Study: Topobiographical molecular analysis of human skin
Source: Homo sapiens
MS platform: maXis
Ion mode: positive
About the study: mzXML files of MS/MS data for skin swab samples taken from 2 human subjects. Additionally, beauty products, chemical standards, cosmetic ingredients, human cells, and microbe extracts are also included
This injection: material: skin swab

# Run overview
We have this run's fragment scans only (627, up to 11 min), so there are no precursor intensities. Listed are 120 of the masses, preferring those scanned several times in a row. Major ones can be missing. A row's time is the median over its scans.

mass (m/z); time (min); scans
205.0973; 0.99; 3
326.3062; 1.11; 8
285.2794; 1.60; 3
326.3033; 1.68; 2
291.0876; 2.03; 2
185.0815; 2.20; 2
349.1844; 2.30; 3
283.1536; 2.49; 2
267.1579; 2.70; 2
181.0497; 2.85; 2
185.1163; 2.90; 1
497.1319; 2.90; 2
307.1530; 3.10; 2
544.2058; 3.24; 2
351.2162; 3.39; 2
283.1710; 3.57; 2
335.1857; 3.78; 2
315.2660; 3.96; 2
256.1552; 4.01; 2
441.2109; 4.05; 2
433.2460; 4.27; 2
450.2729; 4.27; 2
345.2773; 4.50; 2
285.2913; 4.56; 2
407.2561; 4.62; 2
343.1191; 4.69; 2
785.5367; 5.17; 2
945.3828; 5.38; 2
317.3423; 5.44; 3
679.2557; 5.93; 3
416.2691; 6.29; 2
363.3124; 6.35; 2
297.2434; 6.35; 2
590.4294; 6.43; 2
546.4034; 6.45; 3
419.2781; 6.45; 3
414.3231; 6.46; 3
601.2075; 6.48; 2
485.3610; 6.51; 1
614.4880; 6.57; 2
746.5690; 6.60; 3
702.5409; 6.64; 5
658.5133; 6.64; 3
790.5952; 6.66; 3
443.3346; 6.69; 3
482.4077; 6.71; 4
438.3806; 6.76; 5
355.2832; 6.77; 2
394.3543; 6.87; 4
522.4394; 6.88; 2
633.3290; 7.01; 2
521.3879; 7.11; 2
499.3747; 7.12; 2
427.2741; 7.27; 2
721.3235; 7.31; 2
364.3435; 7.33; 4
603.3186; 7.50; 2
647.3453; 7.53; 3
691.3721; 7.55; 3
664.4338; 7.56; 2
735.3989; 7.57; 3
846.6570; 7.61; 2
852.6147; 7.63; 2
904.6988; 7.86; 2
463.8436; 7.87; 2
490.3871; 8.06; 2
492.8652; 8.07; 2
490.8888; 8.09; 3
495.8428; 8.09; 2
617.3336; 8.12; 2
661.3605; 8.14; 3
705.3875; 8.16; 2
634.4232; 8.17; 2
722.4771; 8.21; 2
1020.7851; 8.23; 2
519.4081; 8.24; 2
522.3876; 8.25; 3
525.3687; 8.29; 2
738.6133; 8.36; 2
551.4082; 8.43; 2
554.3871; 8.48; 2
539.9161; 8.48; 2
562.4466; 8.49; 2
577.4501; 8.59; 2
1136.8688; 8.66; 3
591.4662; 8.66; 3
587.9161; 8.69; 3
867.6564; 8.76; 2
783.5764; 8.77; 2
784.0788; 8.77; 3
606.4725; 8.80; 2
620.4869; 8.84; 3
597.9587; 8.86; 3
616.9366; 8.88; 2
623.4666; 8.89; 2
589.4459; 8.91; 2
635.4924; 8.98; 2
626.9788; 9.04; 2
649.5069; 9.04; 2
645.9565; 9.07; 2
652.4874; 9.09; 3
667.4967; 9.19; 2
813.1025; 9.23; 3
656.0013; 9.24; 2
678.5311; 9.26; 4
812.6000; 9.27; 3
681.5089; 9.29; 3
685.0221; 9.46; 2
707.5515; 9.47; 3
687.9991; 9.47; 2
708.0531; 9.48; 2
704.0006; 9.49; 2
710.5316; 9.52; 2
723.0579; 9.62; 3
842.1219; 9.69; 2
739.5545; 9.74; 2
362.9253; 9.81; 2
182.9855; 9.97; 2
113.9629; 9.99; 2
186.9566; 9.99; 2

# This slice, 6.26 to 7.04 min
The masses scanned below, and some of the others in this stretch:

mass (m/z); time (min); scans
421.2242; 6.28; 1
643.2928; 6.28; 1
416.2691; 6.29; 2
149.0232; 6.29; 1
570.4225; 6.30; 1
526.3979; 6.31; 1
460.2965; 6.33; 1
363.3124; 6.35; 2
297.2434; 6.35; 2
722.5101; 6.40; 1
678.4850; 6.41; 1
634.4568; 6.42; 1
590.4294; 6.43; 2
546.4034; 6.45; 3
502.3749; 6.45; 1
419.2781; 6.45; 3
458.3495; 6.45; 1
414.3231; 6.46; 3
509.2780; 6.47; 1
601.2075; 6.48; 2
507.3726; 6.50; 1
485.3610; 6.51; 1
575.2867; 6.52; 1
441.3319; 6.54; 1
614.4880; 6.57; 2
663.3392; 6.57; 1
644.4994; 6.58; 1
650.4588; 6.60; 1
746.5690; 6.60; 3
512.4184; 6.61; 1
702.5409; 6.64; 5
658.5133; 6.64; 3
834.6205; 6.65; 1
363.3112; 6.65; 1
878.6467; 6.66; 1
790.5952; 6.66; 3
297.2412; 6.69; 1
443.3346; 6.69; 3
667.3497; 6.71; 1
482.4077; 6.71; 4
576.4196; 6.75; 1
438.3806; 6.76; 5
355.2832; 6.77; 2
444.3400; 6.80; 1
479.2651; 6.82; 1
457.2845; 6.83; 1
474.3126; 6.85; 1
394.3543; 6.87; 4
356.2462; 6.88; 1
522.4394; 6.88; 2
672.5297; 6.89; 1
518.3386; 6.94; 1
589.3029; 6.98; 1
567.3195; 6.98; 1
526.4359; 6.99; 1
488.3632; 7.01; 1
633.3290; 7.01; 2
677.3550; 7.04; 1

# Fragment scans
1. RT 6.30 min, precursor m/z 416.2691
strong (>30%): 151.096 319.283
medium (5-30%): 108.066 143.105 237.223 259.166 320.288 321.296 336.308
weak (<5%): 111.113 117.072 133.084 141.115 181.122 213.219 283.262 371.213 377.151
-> Likely 2-[2-(2-dodecoxyethoxy)ethoxy]ethyl hydrogen sulfate, CCCCCCCCCCCCOCCOCCOCCOS(=O)(=O)O or a close isomer (C18H38O7S, [M+NH4]+).
Peaks: 117.072 = C6H13S+; 133.084 = C6H13O3+; 143.105 = C8H15O2+; 151.096 = C6H15O4+; 181.122 = C11H17O2+; 213.219 = C14H29O+; 319.283 = C18H39O4+

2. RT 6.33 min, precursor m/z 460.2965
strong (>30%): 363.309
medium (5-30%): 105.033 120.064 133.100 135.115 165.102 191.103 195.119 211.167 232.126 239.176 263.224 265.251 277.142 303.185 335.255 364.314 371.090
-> Tentatively CCCCCCCCCCCCOCCOCCOCCOCCOS(=O)(=O)O or a related isomer (C20H42O8S, [M+NH4]+). A better scan would help confirm this.
Peaks: 105.033 = C7H5O+; 133.100 = C10H13+; 135.115 = C10H15+; 211.167 = C13H23O2+; 239.176 = C18H23+; 265.251 = C18H33O+; 363.309 = C20H43O5+

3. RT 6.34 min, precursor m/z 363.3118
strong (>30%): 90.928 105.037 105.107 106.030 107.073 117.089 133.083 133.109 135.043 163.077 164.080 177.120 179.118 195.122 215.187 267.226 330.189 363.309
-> Best ion formula, uncertain: C20H43O5+. A better scan would help confirm this. Some main peaks are unassigned, so the spectrum may be mixed.

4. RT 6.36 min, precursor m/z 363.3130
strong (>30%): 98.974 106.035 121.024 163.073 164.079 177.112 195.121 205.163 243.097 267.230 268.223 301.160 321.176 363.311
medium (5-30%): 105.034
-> Best ion formula, uncertain: C20H43O5+. A better scan would help confirm this. Some main peaks are unassigned, so the spectrum may be mixed.

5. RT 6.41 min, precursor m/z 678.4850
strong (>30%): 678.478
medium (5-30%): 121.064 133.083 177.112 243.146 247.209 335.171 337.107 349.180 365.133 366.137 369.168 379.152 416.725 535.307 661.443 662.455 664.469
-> Best ion formula, uncertain: C35H68NO11+. A better scan would help confirm this.
Peaks: 121.064 = C8H9O+; 133.083 = C6H13O3+; 177.112 = C8H17O4+; 369.168 = C22H25O5+; 535.307 = C26H47O11+; 661.443 = C35H65O11+; 678.478 = precursor

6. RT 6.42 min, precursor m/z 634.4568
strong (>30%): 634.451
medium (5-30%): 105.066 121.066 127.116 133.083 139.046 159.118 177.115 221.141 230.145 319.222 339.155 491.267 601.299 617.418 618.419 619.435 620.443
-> Best ion formula, uncertain: C33H64NO10+. A better scan would help confirm this.
Peaks: 121.066 = C8H9O+; 133.083 = C6H13O3+; 159.118 = C12H15+; 319.222 = C20H31O3+; 339.155 = C21H23O4+; 617.418 = C33H61O10+; 618.419 = C32H60NO10+; 634.451 = precursor

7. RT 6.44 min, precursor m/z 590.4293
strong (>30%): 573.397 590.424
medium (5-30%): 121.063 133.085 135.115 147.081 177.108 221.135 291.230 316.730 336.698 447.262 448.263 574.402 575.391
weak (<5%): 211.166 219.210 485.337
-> Ion C31H60NO9+, likely [M+NH4]+ of C31H56O9; structure open. A better scan would help confirm this.
Peaks: 121.063 = C8H9O+; 135.115 = C10H15+; 147.081 = C10H11O+; 211.166 = C13H23O2+; 219.210 = C16H27+; 221.135 = C10H21O5+; 291.230 = C19H31O2+; 447.262 = C22H39O9+; 573.397 = C31H57O9+; 590.424 = precursor
Possible structures for C31H56O9 [M+NH4]+ (probability): CCCCCCCCCc1ccc(OCCOCCOCCOCCOCCOCCOCCOCCO)cc1, p=0.47; CCCCCCC(C)(C)c1ccc(OCCOCCOCCOCCOCCOCCOCCOCCO)cc1, p=0.03; none of these, p=0.50

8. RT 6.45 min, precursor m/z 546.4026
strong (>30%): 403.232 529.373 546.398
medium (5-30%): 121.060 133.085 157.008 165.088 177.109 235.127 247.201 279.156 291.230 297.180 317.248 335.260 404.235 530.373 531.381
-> Ion C29H56NO8+, likely [M+NH4]+ of C29H52O8; structure open. A better scan would help confirm this.
Peaks: 165.088 = C10H13O2+; 279.156 = C16H23O4+; 291.230 = C19H31O2+; 403.232 = C20H35O8+; 529.373 = C29H53O8+; 546.398 = precursor
Possible structures for C29H52O8 [M+NH4]+ (probability): CCCCCCC(C)(C)c1ccc(OCCOCCOCCOCCOCCOCCOCCO)cc1, p=0.06; CCCCCCCCCc1ccc(OCCOCCOCCOCCOCCOCCOCCO)cc1, p=0.04; none of these, p=0.90

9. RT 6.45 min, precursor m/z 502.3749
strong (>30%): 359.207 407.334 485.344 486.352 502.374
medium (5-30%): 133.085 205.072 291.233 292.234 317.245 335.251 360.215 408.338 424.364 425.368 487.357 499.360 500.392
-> Ion C27H52NO7+, likely [M+NH4]+ of C27H48O7; structure open. A better scan would help confirm this.
Peaks: 359.207 = C18H31O7+; 407.334 = C22H47O6+; 485.344 = C27H49O7+; 502.374 = precursor
Possible structures for C27H48O7 [M+NH4]+ (probability): CCCCCCC(C)(C)c1ccc(OCCOCCOCCOCCOCCOCCO)cc1, p=0.13; CCCCCCCCCc1ccc(OCCOCCOCCOCCOCCOCCO)cc1, p=0.03; none of these, p=0.84

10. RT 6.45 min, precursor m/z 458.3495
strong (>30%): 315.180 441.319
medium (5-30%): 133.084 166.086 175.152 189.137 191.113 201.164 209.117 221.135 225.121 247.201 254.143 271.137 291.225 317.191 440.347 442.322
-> Ion C25H48NO6+, likely [M+NH4]+ of C25H44O6; structure open. Class: Benzene and substituted derivatives. A better scan would help confirm this.
Peaks: 166.086 = C9H12NO2+; 201.164 = C15H21+; 209.117 = C12H17O3+; 221.135 = C10H21O5+; 315.180 = C16H27O6+; 317.191 = C16H29O6+; 441.319 = C25H45O6+
Possible structures for C25H44O6 [M+NH4]+ (probability): CCCCCCC(C)(C)c1ccc(OCCOCCOCCOCCOCCO)cc1, p=0.45; CCCCCCCCCc1ccc(OCCOCCOCCOCCOCCO)cc1, p=0.05; CCC(C)CCC(CC)c1ccc(OCCOCCOCCOCCOCCO)cc1, p=0.03; CCCCCC(C)(CC)c1ccc(OCCOCCOCCOCCOCCO)cc1, p=0.03; none of these, p=0.44

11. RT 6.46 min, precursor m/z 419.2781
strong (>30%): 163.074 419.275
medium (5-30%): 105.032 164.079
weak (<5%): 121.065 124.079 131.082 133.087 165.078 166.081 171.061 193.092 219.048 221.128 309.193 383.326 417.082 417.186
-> Ion C23H40NaO5+, likely [M+Na]+ of C23H40O5; structure open. This ion alone may not settle the call.
Peaks: 121.065 = C8H9O+; 163.074 = C10H11O2+; 171.061 = C6H12NaO4+; 419.275 = precursor

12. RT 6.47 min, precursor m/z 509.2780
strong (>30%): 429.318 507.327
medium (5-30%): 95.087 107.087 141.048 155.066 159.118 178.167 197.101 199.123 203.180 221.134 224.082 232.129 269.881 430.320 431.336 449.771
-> Best ion formula, uncertain: C22H46NaO9S+. A better scan would help confirm this.

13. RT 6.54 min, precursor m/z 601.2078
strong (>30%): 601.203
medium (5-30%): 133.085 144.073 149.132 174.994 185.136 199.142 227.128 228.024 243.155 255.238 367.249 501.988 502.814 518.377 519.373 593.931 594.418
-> Best ion formula, uncertain: C32H34NaO10+. This ion alone may not settle the call.

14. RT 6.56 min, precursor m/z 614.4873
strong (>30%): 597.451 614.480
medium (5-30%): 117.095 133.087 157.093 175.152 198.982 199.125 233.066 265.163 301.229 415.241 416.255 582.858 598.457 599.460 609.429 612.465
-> Best ion formula, uncertain: C31H68NO10+. A better scan would help confirm this.

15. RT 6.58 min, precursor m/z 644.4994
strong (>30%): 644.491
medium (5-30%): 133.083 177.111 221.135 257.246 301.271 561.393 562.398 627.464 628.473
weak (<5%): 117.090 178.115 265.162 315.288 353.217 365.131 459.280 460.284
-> Best ion formula, uncertain: C32H70NO11+. A better scan would help confirm this.
Peaks: 117.090 = C6H13O2+; 177.111 = C8H17O4+; 221.135 = C10H21O5+; 257.246 = C16H33O2+; 265.162 = C12H25O6+; 301.271 = C18H37O3+; 315.288 = C19H39O3+; 353.217 = C16H33O8+; 459.280 = C20H43O11+; 627.464 = C32H67O11+; 644.491 = precursor
Possible structures for C32H66O11 [M+NH4]+ (probability): CCCCCCCCCCCCOCCOCCOCCOCCOCCOCCOCCOCCOCCOCCO, p=0.32; none of these, p=0.68

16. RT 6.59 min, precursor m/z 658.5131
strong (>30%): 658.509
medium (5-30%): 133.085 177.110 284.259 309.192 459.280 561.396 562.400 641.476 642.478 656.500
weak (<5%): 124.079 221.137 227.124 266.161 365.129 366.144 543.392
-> Composition C33H72NO11+; not identified further. A better scan would help confirm this.

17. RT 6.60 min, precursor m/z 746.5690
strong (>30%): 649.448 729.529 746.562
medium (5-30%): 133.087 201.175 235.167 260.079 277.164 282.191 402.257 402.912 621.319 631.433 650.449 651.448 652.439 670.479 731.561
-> Best ion formula, uncertain: C37H80NO13+. A better scan would help confirm this.

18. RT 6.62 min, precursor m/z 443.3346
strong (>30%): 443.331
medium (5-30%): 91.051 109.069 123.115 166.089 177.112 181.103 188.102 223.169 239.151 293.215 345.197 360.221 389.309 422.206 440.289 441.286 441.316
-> Best ion formula, uncertain: C23H48NaO6+. This ion alone may not settle the call.

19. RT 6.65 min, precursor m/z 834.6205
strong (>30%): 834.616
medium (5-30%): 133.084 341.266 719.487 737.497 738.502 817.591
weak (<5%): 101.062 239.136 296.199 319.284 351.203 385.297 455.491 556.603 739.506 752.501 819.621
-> Best ion formula, uncertain: C41H88NO15+. A better scan would help confirm this.

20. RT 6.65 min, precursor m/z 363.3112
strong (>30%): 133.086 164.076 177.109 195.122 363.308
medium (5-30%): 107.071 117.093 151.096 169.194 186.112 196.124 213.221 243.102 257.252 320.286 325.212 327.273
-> Best ion formula, uncertain: C20H43O5+. A better scan would help confirm this.
Peaks: 107.071 = C4H11O3+; 151.096 = C6H15O4+; 169.194 = C12H25+; 195.122 = C8H19O5+; 213.221 = C14H29O+; 363.308 = precursor
Possible structures for C20H42O5 [M+H]+ (probability): 3,6,9,12-Tetraoxatetracosan-1-ol, CCCCCCCCCCCCOCCOCCOCCOCCO, p=0.24; none of these, p=0.76

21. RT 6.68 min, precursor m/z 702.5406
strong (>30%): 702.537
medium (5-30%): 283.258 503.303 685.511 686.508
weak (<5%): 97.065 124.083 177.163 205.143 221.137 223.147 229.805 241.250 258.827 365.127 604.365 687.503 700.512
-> Best ion formula, uncertain: C35H76NO12+. A better scan would help confirm this.
Peaks: 97.065 = C6H9O+; 177.163 = C13H21+; 205.143 = C10H21O4+; 221.137 = C10H21O5+; 223.147 = C17H19+; 241.250 = C16H33O+; 283.258 = C18H35O2+; 503.303 = C22H47O12+; 685.511 = C35H73O12+; 686.508 = C34H72NO12+; 702.537 = precursor

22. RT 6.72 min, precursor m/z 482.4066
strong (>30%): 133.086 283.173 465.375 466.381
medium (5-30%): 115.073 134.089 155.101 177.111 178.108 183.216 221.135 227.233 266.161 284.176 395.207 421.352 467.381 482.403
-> Ion C25H56NO7+, likely [M+NH4]+ of C25H52O7; structure open. Class: Organooxygen compounds. A better scan would help confirm this.
Peaks: 115.073 = C6H11O2+; 178.108 = C7H16NO4+; 221.135 = C10H21O5+; 283.173 = C12H27O7+; 421.352 = C23H49O6+; 465.375 = C25H53O7+; 482.403 = precursor
Possible structures for C25H52O7 [M+NH4]+ (probability): CCCCCCCCCCCCCOCCOCCOCCOCCOCCOCCO, p=0.27; CC(C)CCCCCCCCCCOCCOCCOCCOCCOCCOCCO, p=0.12; none of these, p=0.61

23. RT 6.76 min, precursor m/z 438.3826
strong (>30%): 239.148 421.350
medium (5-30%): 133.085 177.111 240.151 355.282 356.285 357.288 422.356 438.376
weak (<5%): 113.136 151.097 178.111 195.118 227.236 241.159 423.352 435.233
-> Best ion formula, uncertain: C23H52NO6+. A better scan would help confirm this.
Peaks: 239.148 = C10H23O6+; 421.350 = C23H49O6+; 438.376 = precursor

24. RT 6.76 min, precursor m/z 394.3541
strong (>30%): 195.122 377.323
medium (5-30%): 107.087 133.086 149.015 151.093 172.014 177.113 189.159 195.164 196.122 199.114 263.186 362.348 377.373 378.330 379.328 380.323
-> Ion C21H48NO5+, likely [M+NH4]+ of C21H44O5; structure open.
Peaks: 195.122 = C8H19O5+; 377.323 = C21H45O5+
Possible structures for C21H44O5 [M+NH4]+ (probability): 2-[2-[2-(2-tridecoxyethoxy)ethoxy]ethoxy]ethanol, CCCCCCCCCCCCCOCCOCCOCCOCCO, p=0.10; none of these, p=0.90

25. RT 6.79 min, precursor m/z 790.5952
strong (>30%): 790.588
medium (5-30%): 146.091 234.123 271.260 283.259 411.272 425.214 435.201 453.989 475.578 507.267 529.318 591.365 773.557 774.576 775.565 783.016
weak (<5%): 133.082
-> Best ion formula, uncertain: C39H84NO14+. A better scan would help confirm this.
Peaks: 271.260 = C17H35O2+; 283.259 = C18H35O2+; 411.272 = C23H39O6+; 425.214 = C22H33O8+; 435.201 = C16H35O13+; 507.267 = C20H43O14+; 773.557 = C39H81O14+; 790.588 = precursor

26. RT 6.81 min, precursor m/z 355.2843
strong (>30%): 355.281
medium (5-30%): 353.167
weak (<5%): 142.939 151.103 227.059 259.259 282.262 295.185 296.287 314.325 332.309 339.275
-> Best ion formula, uncertain: C21H39O4+. A better scan would help confirm this.

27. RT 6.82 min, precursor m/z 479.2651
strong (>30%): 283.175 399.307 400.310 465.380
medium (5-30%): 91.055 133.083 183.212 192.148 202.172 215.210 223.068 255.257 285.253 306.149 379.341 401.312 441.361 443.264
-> Ion C21H44NaO8S+, likely [M+Na]+ of C21H44O8S; structure open.
Peaks: 91.055 = C7H7+; 133.083 = C6H13O3+; 183.212 = C13H27+; 283.175 = C12H27O7+; 399.307 = C21H44NaO5+
Possible structures for C21H44O8S [M+Na]+ (probability): CCCCCCCCCCCCCOCCOCCOCCOCCOS(=O)(=O)O, p=0.53; none of these, p=0.47

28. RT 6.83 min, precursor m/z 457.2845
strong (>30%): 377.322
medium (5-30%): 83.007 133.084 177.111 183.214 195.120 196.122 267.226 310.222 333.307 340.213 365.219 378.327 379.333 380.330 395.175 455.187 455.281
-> Elutes with scan 27, and together they fit one molecule, C21H44O8S, as [M+Na]+ there and [M+H]+ here. Tentatively CCCCCCCCCCCCCOCCOCCOCCOCCOS(=O)(=O)O or a related isomer (C21H44O8S, [M+H]+). Class: Organic sulfuric acids and derivatives. A better scan would help confirm this.
Peaks: 133.084 = C6H13O3+; 177.111 = C8H17O4+; 365.219 = C17H33O8+; 377.322 = C21H45O5+

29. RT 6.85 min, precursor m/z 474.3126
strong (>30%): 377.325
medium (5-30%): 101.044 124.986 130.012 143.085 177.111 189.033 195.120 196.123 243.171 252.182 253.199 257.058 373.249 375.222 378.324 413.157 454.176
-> Appears at about the same time as scan 28, and together they fit one molecule, C21H44O8S, as [M+H]+ there and [M+NH4]+ here. That would make the ion C21H48NO8S+.
Peaks: 143.085 = C11H11+; 177.111 = C8H17O4+; 243.171 = C17H23O+; 252.182 = C11H26NO5+; 253.199 = C16H29S+; 375.222 = C19H35O5S+; 377.325 = C21H45O5+
Possible structures for C21H44O8S [M+NH4]+ (probability): CCCCCCCCCCCCCOCCOCCOCCOCCOS(=O)(=O)O, p=0.32; none of these, p=0.68

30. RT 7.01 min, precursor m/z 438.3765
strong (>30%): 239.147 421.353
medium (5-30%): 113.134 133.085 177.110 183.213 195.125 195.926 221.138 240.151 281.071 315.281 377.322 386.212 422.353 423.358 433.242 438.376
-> Best ion formula, uncertain: C23H52NO6+.
Peaks: 239.147 = C10H23O6+; 377.322 = C21H45O5+; 421.353 = C23H49O6+; 438.376 = precursor
Possible structures for C23H48O6 [M+NH4]+ (probability): 2-[2-[2-[2-(2-tridecoxyethoxy)ethoxy]ethoxy]ethoxy]ethanol, CCCCCCCCCCCCCOCCOCCOCCOCCOCCO, p=0.22; none of these, p=0.78

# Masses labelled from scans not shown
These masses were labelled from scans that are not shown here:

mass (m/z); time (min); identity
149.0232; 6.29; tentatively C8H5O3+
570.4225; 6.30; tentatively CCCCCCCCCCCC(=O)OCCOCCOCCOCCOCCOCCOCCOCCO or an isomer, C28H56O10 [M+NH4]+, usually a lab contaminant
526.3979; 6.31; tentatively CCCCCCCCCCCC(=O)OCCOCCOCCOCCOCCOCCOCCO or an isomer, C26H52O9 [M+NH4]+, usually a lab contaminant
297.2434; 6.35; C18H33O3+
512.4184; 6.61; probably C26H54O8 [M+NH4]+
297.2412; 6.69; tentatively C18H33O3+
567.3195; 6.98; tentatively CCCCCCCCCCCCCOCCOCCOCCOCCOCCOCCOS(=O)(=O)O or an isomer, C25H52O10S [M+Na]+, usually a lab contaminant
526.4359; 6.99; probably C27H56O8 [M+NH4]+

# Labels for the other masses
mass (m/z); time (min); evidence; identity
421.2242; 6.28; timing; probably [M+Na]+ of the molecule that gives 416.2691 (C18H38O7S), usually a lab contaminant
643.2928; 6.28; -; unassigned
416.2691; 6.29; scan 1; likely 2-[2-(2-dodecoxyethoxy)ethoxy]ethyl hydrogen sulfate or an isomer, C18H38O7S [M+NH4]+, usually a lab contaminant
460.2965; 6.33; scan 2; tentatively CCCCCCCCCCCCOCCOCCOCCOCCOS(=O)(=O)O or an isomer, C20H42O8S [M+NH4]+, usually a lab contaminant
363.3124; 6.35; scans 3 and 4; tentatively C20H43O5+ (the spectrum may be mixed)
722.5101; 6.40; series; likely a PEG-type polymer or detergent, one of a series with steps of C2H4O
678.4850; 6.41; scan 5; tentatively C35H68NO11+, in a PEG-type series, so probably a contaminant
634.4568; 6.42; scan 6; tentatively C33H64NO10+, in a PEG-type series, so probably a contaminant
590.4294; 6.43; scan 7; probably C31H56O9 [M+NH4]+, in a PEG-type series, so probably a contaminant
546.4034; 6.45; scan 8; probably C29H52O8 [M+NH4]+, in a PEG-type series, so probably a contaminant
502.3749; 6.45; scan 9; probably C27H48O7 [M+NH4]+, in a PEG-type series, so probably a contaminant
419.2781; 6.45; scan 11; probably C23H40O5 [M+Na]+
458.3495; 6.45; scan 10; probably C25H44O6 [M+NH4]+, in a PEG-type series, so probably a contaminant
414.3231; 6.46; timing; probably [M+NH4]+ of the molecule that gives 419.2781 (C23H40O5)
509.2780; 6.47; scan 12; tentatively C22H46NaO9S+
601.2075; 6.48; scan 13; tentatively C32H34NaO10+
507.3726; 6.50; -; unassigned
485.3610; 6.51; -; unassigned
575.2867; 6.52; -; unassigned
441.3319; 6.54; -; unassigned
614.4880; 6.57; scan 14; tentatively C31H68NO10+
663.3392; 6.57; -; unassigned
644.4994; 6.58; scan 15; tentatively C32H70NO11+
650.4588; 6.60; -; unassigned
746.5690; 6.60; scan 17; tentatively C37H80NO13+
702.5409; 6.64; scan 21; tentatively C35H76NO12+
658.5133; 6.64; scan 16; probably C33H72NO11+
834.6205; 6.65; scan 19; tentatively C41H88NO15+
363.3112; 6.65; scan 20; tentatively C20H43O5+
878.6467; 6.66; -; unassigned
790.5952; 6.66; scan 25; tentatively C39H84NO14+
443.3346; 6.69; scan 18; tentatively C23H48NaO6+
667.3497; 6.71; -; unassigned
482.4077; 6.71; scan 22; probably C25H52O7 [M+NH4]+
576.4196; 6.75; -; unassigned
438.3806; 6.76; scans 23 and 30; tentatively C23H52NO6+
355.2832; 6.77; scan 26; tentatively C21H39O4+
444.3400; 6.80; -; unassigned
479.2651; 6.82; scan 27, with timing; probably [M+Na]+ of the molecule that gives 457.2845 (tentatively CCCCCCCCCCCCCOCCOCCOCCOCCOS(=O)(=O)O or an isomer), usually a lab contaminant
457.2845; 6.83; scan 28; tentatively CCCCCCCCCCCCCOCCOCCOCCOCCOS(=O)(=O)O or an isomer, C21H44O8S [M+H]+, usually a lab contaminant
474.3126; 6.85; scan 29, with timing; probably [M+NH4]+ of the molecule that gives 457.2845 (tentatively CCCCCCCCCCCCCOCCOCCOCCOCCOS(=O)(=O)O or an isomer), usually a lab contaminant
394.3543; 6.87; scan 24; probably C21H44O5 [M+NH4]+
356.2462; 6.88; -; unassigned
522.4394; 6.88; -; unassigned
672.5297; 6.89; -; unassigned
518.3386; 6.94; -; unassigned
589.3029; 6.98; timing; probably [M+2Na-H]+ of the molecule that gives 567.3195 (tentatively CCCCCCCCCCCCCOCCOCCOCCOCCOCCOCCOS(=O)(=O)O or an isomer), usually a lab contaminant
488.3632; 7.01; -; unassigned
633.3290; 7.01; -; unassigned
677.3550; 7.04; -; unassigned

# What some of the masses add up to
- At 6.29 min, 2 masses probably come from one molecule, likely 2-[2-(2-dodecoxyethoxy)ethoxy]ethyl hydrogen sulfate or an isomer (C18H38O7S), usually a lab contaminant: 416.2691 [M+NH4]+ and 421.2242 [M+Na]+.
- At 6.45 min, 2 masses probably come from one molecule, C23H40O5: 419.2781 [M+Na]+ and 414.3231 [M+NH4]+.
- At 6.83 min, 3 masses probably come from one molecule, tentatively CCCCCCCCCCCCCOCCOCCOCCOCCOS(=O)(=O)O or an isomer (C21H44O8S), usually a lab contaminant: 457.2845 [M+H]+, 479.2651 [M+Na]+ and 474.3126 [M+NH4]+.
- At 6.98 min, 2 masses probably come from one molecule, tentatively CCCCCCCCCCCCCOCCOCCOCCOCCOCCOCCOS(=O)(=O)O or an isomer (C25H52O10S), usually a lab contaminant: 567.3195 [M+Na]+ and 589.3029 [M+2Na-H]+.